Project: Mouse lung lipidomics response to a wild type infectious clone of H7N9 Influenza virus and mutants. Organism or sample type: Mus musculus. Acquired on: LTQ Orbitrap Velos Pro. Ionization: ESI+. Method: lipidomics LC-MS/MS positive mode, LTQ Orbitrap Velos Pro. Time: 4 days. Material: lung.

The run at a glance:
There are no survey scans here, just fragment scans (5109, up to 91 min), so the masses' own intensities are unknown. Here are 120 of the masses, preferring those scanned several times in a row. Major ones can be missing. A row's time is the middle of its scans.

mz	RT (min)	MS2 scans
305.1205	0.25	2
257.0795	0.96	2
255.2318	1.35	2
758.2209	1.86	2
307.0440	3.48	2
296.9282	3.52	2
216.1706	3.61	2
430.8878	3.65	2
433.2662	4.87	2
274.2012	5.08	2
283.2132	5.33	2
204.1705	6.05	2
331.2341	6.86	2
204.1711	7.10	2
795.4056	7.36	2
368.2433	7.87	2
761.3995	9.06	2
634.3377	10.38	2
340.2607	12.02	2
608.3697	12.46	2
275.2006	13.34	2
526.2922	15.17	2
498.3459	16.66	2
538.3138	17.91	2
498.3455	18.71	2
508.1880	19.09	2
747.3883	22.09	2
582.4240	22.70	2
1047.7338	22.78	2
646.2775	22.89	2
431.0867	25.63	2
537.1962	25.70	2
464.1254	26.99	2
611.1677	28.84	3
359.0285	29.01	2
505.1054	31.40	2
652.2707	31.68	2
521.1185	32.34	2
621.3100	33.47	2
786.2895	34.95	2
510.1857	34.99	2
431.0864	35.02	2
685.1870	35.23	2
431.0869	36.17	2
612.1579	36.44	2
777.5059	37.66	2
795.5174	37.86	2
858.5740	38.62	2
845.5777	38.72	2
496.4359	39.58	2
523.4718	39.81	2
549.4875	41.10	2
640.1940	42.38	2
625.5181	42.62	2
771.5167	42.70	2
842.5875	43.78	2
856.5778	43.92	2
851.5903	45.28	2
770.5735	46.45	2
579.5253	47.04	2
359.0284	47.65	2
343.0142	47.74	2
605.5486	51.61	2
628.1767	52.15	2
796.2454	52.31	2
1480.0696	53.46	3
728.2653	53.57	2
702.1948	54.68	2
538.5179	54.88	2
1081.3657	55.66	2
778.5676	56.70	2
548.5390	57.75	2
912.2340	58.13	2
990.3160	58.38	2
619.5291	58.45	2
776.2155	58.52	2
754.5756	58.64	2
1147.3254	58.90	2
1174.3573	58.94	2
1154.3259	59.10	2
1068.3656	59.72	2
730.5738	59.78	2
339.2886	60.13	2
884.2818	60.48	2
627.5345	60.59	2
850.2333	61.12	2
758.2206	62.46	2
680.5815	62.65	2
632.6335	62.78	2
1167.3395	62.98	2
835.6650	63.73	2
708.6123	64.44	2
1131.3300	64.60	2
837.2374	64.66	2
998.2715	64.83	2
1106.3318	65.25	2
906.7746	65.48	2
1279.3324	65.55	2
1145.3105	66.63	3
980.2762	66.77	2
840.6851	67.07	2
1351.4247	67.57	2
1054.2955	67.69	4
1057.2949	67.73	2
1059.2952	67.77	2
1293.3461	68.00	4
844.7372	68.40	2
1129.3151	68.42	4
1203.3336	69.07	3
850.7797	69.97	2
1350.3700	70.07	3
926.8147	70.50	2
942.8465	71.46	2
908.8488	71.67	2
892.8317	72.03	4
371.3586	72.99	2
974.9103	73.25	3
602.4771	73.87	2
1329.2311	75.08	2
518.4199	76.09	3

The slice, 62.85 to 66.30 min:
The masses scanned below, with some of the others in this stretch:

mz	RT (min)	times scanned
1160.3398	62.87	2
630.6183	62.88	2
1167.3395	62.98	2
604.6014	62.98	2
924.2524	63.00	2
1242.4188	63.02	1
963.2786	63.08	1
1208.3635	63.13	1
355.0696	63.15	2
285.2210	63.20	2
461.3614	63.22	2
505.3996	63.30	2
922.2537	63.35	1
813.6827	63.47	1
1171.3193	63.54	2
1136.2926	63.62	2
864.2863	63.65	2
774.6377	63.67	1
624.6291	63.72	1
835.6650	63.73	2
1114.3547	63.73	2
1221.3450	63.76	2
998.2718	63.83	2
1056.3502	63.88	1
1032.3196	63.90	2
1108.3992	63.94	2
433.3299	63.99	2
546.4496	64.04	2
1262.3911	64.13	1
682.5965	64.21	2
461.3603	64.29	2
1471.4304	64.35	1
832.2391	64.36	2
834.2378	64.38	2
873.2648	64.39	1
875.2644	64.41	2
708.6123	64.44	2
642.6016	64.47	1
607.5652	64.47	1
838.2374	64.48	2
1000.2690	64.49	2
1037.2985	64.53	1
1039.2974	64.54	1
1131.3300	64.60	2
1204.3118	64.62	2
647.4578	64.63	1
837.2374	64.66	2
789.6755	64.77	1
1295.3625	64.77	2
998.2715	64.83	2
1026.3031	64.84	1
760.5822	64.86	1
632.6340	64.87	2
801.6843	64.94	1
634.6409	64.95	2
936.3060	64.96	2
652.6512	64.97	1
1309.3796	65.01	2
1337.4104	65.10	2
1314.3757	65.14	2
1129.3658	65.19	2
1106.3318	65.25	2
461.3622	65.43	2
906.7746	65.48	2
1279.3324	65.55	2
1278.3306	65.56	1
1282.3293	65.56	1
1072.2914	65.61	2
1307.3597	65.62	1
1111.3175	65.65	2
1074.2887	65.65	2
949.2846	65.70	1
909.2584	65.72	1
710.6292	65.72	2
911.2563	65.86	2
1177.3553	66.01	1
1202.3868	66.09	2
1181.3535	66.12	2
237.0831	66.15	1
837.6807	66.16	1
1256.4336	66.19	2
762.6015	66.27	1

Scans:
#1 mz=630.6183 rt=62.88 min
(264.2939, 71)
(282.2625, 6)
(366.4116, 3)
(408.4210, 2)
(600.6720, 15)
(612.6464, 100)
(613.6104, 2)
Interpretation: Ion formula C42H80NO2+; adduct and structure open. A better scan would help confirm this. Much of the strong signal is not assigned to this ion.

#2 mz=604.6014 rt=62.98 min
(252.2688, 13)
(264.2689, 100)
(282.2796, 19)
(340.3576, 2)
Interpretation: ceramide; Cer 18:1;O2/22:0; C40H79NO3; [M+H-H2O]+.
Annotated peaks: 282.2796 C18H36NO+; 264.2689 C18H34N+; 252.2688 C17H34N+

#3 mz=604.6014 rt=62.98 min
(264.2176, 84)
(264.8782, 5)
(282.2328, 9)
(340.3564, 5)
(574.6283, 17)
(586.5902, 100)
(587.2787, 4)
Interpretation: Ion formula C40H78NO2+; adduct and structure open. A better scan would help confirm this. Much of the strong signal is not assigned to this ion.

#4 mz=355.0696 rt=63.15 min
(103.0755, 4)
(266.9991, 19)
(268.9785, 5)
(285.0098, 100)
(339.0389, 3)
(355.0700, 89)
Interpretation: Likely siloxane background ion.

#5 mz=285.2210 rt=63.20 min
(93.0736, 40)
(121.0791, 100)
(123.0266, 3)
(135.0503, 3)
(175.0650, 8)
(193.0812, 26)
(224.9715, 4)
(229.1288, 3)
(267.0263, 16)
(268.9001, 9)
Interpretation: Ion formula C20H29O+; adduct and structure open. A better scan would help confirm this. Much of the strong signal is not assigned to this ion.

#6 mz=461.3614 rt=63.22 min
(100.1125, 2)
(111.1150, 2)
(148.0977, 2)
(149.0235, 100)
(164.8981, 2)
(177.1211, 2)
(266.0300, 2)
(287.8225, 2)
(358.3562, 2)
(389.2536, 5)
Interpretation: C29H49O4+; most likely C29H48O4 as [M+H]+. No structure assigned. Likely class: Benzene and substituted derivatives.
Possible structures for C29H48O4 [M+H]+ (probability): 1-O-decyl 2-O-undecyl benzene-1,2-dicarboxylate, CCCCCCCCCCCOC(=O)c1ccccc1C(=O)OCCCCCCCCCC 0.20; 2-henicosoxycarbonylbenzoic acid, CCCCCCCCCCCCCCCCCCCCCOC(=O)c1ccccc1C(=O)O 0.07; something else 0.73
Annotated peaks: 149.0235 C8H5O3+

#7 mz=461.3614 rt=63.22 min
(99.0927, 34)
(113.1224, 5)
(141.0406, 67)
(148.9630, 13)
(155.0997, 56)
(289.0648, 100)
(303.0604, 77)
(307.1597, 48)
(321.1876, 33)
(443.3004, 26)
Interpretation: Ion formula probably C29H49O4+. A better scan would help confirm this. Much of the strong signal is not assigned to this ion.

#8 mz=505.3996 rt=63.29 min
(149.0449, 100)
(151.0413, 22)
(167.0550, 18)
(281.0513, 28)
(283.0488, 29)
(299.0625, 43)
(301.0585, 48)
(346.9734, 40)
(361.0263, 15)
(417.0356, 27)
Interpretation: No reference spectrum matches. No formula scored well.

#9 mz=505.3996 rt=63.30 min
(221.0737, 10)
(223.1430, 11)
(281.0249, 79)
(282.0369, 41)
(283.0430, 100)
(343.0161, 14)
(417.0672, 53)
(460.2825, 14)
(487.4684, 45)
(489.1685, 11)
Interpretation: Likely siloxane background ion. A better scan would help confirm this.

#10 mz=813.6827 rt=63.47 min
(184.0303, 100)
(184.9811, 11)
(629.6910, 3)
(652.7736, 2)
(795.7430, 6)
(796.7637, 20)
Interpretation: Probably SM 42:2;O2, C47H93N2O6P, as [M+H]+. Another ion of the same compound would help confirm this.

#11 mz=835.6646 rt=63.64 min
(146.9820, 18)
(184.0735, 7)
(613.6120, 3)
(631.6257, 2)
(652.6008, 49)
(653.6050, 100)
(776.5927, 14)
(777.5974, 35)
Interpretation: Lipid SM 42:2;O2 (C47H93N2O6P, [M+Na]+); chains and positions are not fixed.
Annotated peaks: 776.5927 C44H84NNaO6P+ (C3H9N lost); 146.9820 C2H5NaO4P+

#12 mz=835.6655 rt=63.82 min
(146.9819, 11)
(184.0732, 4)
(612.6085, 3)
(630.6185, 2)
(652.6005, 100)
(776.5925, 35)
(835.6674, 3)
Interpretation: Lipid SM 42:2;O2 (C47H93N2O6P, [M+Na]+); chains and positions are not fixed.
Annotated peaks: 835.6674 precursor; 776.5925 C44H84NNaO6P+ (C3H9N lost); 146.9819 C2H5NaO4P+

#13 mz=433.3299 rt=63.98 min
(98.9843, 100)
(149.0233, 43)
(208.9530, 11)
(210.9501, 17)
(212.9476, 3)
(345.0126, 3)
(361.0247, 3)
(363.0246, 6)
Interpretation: Ion formula probably C27H45O4+. Much of the strong signal is not assigned to this ion.

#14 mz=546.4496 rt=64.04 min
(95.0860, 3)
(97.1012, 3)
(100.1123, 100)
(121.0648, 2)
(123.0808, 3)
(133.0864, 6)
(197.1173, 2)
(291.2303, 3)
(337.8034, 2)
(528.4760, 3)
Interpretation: Ion formula probably C34H60NO4+.
Annotated peaks: 100.1123 C6H14N+

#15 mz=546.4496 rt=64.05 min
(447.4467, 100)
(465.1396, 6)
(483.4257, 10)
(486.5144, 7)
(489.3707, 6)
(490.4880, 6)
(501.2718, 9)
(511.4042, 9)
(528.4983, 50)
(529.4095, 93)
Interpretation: Ion formula probably C34H60NO4+. A better scan would help confirm this.

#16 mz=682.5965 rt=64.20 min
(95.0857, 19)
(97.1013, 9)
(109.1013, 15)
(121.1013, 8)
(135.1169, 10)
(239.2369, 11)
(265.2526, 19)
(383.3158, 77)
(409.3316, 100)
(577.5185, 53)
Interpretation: C41H80NO6+; most likely C41H76O6 as [M+NH4]+. No structure assigned. Likely class: Glycerolipids.
Annotated peaks: 577.5185 C37H69O4+ (C4H11NO2 lost); 409.3316 C25H45O4+; 383.3158 C23H43O4+; 265.2526 C18H33O+; 239.2369 C16H31O+; 135.1169 C10H15+; 121.1013 C9H13+; 109.1013 C8H13+; 97.1013 C7H13+; 95.0857 C7H11+

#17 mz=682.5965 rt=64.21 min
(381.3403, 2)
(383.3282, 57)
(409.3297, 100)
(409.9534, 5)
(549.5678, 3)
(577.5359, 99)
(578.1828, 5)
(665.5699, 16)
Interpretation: Ion formula probably C41H80NO6+.

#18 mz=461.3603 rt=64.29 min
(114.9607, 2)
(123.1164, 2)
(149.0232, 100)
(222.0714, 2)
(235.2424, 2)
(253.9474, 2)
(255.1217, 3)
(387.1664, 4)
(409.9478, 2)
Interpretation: C29H49O4+; most likely C29H48O4 as [M+H]+. No structure assigned. Likely class: Benzene and substituted derivatives.
Possible structures for C29H48O4 [M+H]+ (probability): 1-O-decyl 2-O-undecyl benzene-1,2-dicarboxylate, CCCCCCCCCCCOC(=O)c1ccccc1C(=O)OCCCCCCCCCC 0.19; 2-henicosoxycarbonylbenzoic acid, CCCCCCCCCCCCCCCCCCCCCOC(=O)c1ccccc1C(=O)O 0.07; 1-O-decyl 2-O-(9-methyldecyl) benzene-1,2-dicarboxylate, CCCCCCCCCCOC(=O)c1ccccc1C(=O)OCCCCCCCCC(C)C 0.03; something else 0.71
Annotated peaks: 149.0232 C8H5O3+

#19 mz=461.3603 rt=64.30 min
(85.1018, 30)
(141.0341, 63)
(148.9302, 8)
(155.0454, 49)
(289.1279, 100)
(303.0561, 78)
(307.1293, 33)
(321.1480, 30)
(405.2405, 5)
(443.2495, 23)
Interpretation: Ion formula C29H49O4+; adduct and structure open. A better scan would help confirm this. Much of the strong signal is not assigned to this ion.

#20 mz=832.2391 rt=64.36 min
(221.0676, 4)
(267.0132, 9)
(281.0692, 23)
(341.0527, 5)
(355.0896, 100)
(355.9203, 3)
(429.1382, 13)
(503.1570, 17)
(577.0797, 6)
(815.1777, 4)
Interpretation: Likely siloxane background ion. A better scan would help confirm this.

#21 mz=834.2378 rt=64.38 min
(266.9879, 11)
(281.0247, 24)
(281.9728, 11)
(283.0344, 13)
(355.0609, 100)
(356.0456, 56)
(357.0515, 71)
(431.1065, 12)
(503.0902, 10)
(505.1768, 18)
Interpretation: Likely siloxane background ion. A better scan would help confirm this.

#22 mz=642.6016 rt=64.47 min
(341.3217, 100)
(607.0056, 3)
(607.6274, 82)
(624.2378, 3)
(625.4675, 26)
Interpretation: C39H80NO5+; most likely C39H76O5 as [M+NH4]+. No structure assigned.

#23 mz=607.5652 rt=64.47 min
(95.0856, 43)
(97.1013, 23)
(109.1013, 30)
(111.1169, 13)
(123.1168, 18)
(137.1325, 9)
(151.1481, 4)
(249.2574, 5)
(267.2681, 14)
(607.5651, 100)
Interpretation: Ion formula C39H75O4+; adduct and structure open. Likely class: Glycerolipids.
Annotated peaks: 607.5651 precursor; 267.2681 C18H35O+; 249.2574 C18H33+; 151.1481 C11H19+; 137.1325 C10H17+; 123.1168 C9H15+; 111.1169 C8H15+; 109.1013 C8H13+; 97.1013 C7H13+; 95.0856 C7H11+

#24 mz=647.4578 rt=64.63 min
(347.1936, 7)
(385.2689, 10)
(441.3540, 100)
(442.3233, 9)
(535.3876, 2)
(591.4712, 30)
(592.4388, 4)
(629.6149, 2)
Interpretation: Ion formula C42H64O3P+; adduct and structure open. A better scan would help confirm this.

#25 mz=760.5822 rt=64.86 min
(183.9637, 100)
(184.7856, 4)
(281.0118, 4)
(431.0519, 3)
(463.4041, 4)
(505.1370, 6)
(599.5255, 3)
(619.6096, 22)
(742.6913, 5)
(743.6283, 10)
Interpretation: Ion formula probably C42H83NO8P+. A better scan would help confirm this.
Annotated peaks: 183.9637 C2H3NO7P+

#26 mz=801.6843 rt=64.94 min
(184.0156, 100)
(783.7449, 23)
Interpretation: C46H94N2O6P+; most likely C46H94N2O6P as [M]+. No structure assigned.
Annotated peaks: 184.0156 C7H7NO3P+

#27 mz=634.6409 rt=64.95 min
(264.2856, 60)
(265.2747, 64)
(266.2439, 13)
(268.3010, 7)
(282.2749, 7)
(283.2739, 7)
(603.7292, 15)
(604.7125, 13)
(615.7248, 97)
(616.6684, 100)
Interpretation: Likely inorganic or metal-containing ion.

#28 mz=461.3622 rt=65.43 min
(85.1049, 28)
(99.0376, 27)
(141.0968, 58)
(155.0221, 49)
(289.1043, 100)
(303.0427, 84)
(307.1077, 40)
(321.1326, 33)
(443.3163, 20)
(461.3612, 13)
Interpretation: Ion formula C29H49O4+; adduct and structure open. A better scan would help confirm this. Much of the strong signal is not assigned to this ion.

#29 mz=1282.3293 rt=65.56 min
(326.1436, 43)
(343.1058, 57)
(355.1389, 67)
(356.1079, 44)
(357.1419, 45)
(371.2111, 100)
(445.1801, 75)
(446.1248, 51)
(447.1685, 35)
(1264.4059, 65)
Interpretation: Ion formula probably C63H58Cl2N9O17+.

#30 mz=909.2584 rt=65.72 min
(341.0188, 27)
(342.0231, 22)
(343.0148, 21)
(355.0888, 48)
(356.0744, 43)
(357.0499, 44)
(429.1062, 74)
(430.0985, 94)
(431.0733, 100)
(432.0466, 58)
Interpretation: Likely siloxane background ion. A better scan would help confirm this.

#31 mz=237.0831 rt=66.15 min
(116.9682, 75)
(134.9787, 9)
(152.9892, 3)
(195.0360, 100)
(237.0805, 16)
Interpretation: Likely inorganic or metal-containing ion.

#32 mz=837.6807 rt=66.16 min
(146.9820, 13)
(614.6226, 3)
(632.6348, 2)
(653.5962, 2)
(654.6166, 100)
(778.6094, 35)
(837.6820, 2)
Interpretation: Probably SM 42:1;O2, C47H95N2O6P, as [M+Na]+.
Annotated peaks: 837.6820 precursor; 778.6094 C44H86NNaO6P+ (C3H9N lost); 146.9820 C2H5NaO4P+

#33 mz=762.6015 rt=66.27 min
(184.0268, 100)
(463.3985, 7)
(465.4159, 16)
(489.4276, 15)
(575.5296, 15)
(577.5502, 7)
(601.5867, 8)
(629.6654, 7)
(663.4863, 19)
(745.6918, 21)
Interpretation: Ion formula probably C42H85NO8P+. A better scan would help confirm this.

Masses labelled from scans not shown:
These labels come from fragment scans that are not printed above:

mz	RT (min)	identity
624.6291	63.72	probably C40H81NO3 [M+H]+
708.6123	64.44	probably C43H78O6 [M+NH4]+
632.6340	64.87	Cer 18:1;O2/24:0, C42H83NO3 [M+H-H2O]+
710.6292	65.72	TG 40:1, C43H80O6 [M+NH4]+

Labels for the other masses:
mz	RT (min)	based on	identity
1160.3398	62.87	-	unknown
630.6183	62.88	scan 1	probably C42H80NO2+ (the spectrum may be mixed)
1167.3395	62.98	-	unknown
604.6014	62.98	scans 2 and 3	Cer 18:1;O2/22:0, C40H79NO3 [M+H-H2O]+
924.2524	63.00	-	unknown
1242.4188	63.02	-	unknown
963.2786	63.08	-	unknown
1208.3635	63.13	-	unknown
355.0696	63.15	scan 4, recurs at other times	probably a siloxane background ion (perhaps background, or a peak's tail)
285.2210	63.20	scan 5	probably C20H29O+ (the spectrum may be mixed)
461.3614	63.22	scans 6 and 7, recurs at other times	probably C29H48O4 [M+H]+ (perhaps background, or a peak's tail)
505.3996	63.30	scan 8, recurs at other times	unknown (perhaps background, or a peak's tail)
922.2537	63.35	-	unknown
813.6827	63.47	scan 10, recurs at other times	likely SM 42:2;O2, C47H93N2O6P [M+H]+ (perhaps background, or a peak's tail)
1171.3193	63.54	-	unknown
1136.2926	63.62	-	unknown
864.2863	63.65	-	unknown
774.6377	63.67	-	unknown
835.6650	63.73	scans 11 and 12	SM 42:2;O2, C47H93N2O6P [M+Na]+
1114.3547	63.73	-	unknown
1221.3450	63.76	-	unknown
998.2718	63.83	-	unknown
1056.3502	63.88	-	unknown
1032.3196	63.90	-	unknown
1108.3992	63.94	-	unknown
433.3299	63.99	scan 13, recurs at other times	tentatively C27H45O4+ (the spectrum may be mixed) (perhaps background, or a peak's tail)
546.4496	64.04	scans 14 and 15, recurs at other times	tentatively C34H60NO4+ (perhaps background, or a peak's tail)
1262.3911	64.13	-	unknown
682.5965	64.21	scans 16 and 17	probably C41H76O6 [M+NH4]+
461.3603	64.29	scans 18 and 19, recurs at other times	probably C29H48O4 [M+H]+ (perhaps background, or a peak's tail)
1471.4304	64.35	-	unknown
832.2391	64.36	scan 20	probably a siloxane background ion
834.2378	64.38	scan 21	probably a siloxane background ion
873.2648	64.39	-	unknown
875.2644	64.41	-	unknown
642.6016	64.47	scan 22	probably C39H76O5 [M+NH4]+
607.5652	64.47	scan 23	C39H75O4+
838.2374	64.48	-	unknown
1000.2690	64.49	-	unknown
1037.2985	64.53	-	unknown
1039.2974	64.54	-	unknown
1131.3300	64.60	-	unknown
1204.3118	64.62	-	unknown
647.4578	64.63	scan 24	probably C42H64O3P+
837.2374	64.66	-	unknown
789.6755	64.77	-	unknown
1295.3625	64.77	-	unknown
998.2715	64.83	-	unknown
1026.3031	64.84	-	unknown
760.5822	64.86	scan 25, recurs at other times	tentatively C42H83NO8P+ (perhaps background, or a peak's tail)
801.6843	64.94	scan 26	probably C46H94N2O6P [M]+
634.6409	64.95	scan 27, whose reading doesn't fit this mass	unknown
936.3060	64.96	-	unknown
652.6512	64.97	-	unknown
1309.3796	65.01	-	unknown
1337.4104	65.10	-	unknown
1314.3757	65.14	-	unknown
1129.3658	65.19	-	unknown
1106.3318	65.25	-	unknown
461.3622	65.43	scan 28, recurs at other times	probably C29H49O4+ (the spectrum may be mixed) (perhaps background, or a peak's tail)
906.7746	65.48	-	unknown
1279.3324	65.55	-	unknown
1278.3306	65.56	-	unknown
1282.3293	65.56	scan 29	tentatively C63H58Cl2N9O17+
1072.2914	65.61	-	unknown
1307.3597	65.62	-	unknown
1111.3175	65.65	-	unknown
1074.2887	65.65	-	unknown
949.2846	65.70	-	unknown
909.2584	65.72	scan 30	probably a siloxane background ion
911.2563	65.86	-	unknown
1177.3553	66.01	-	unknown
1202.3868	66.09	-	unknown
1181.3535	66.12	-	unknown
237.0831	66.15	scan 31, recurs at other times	probably an inorganic or metal-containing ion (perhaps background, or a peak's tail)
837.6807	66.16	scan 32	likely SM 42:1;O2, C47H95N2O6P [M+Na]+
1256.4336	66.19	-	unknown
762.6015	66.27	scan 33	tentatively C42H85NO8P+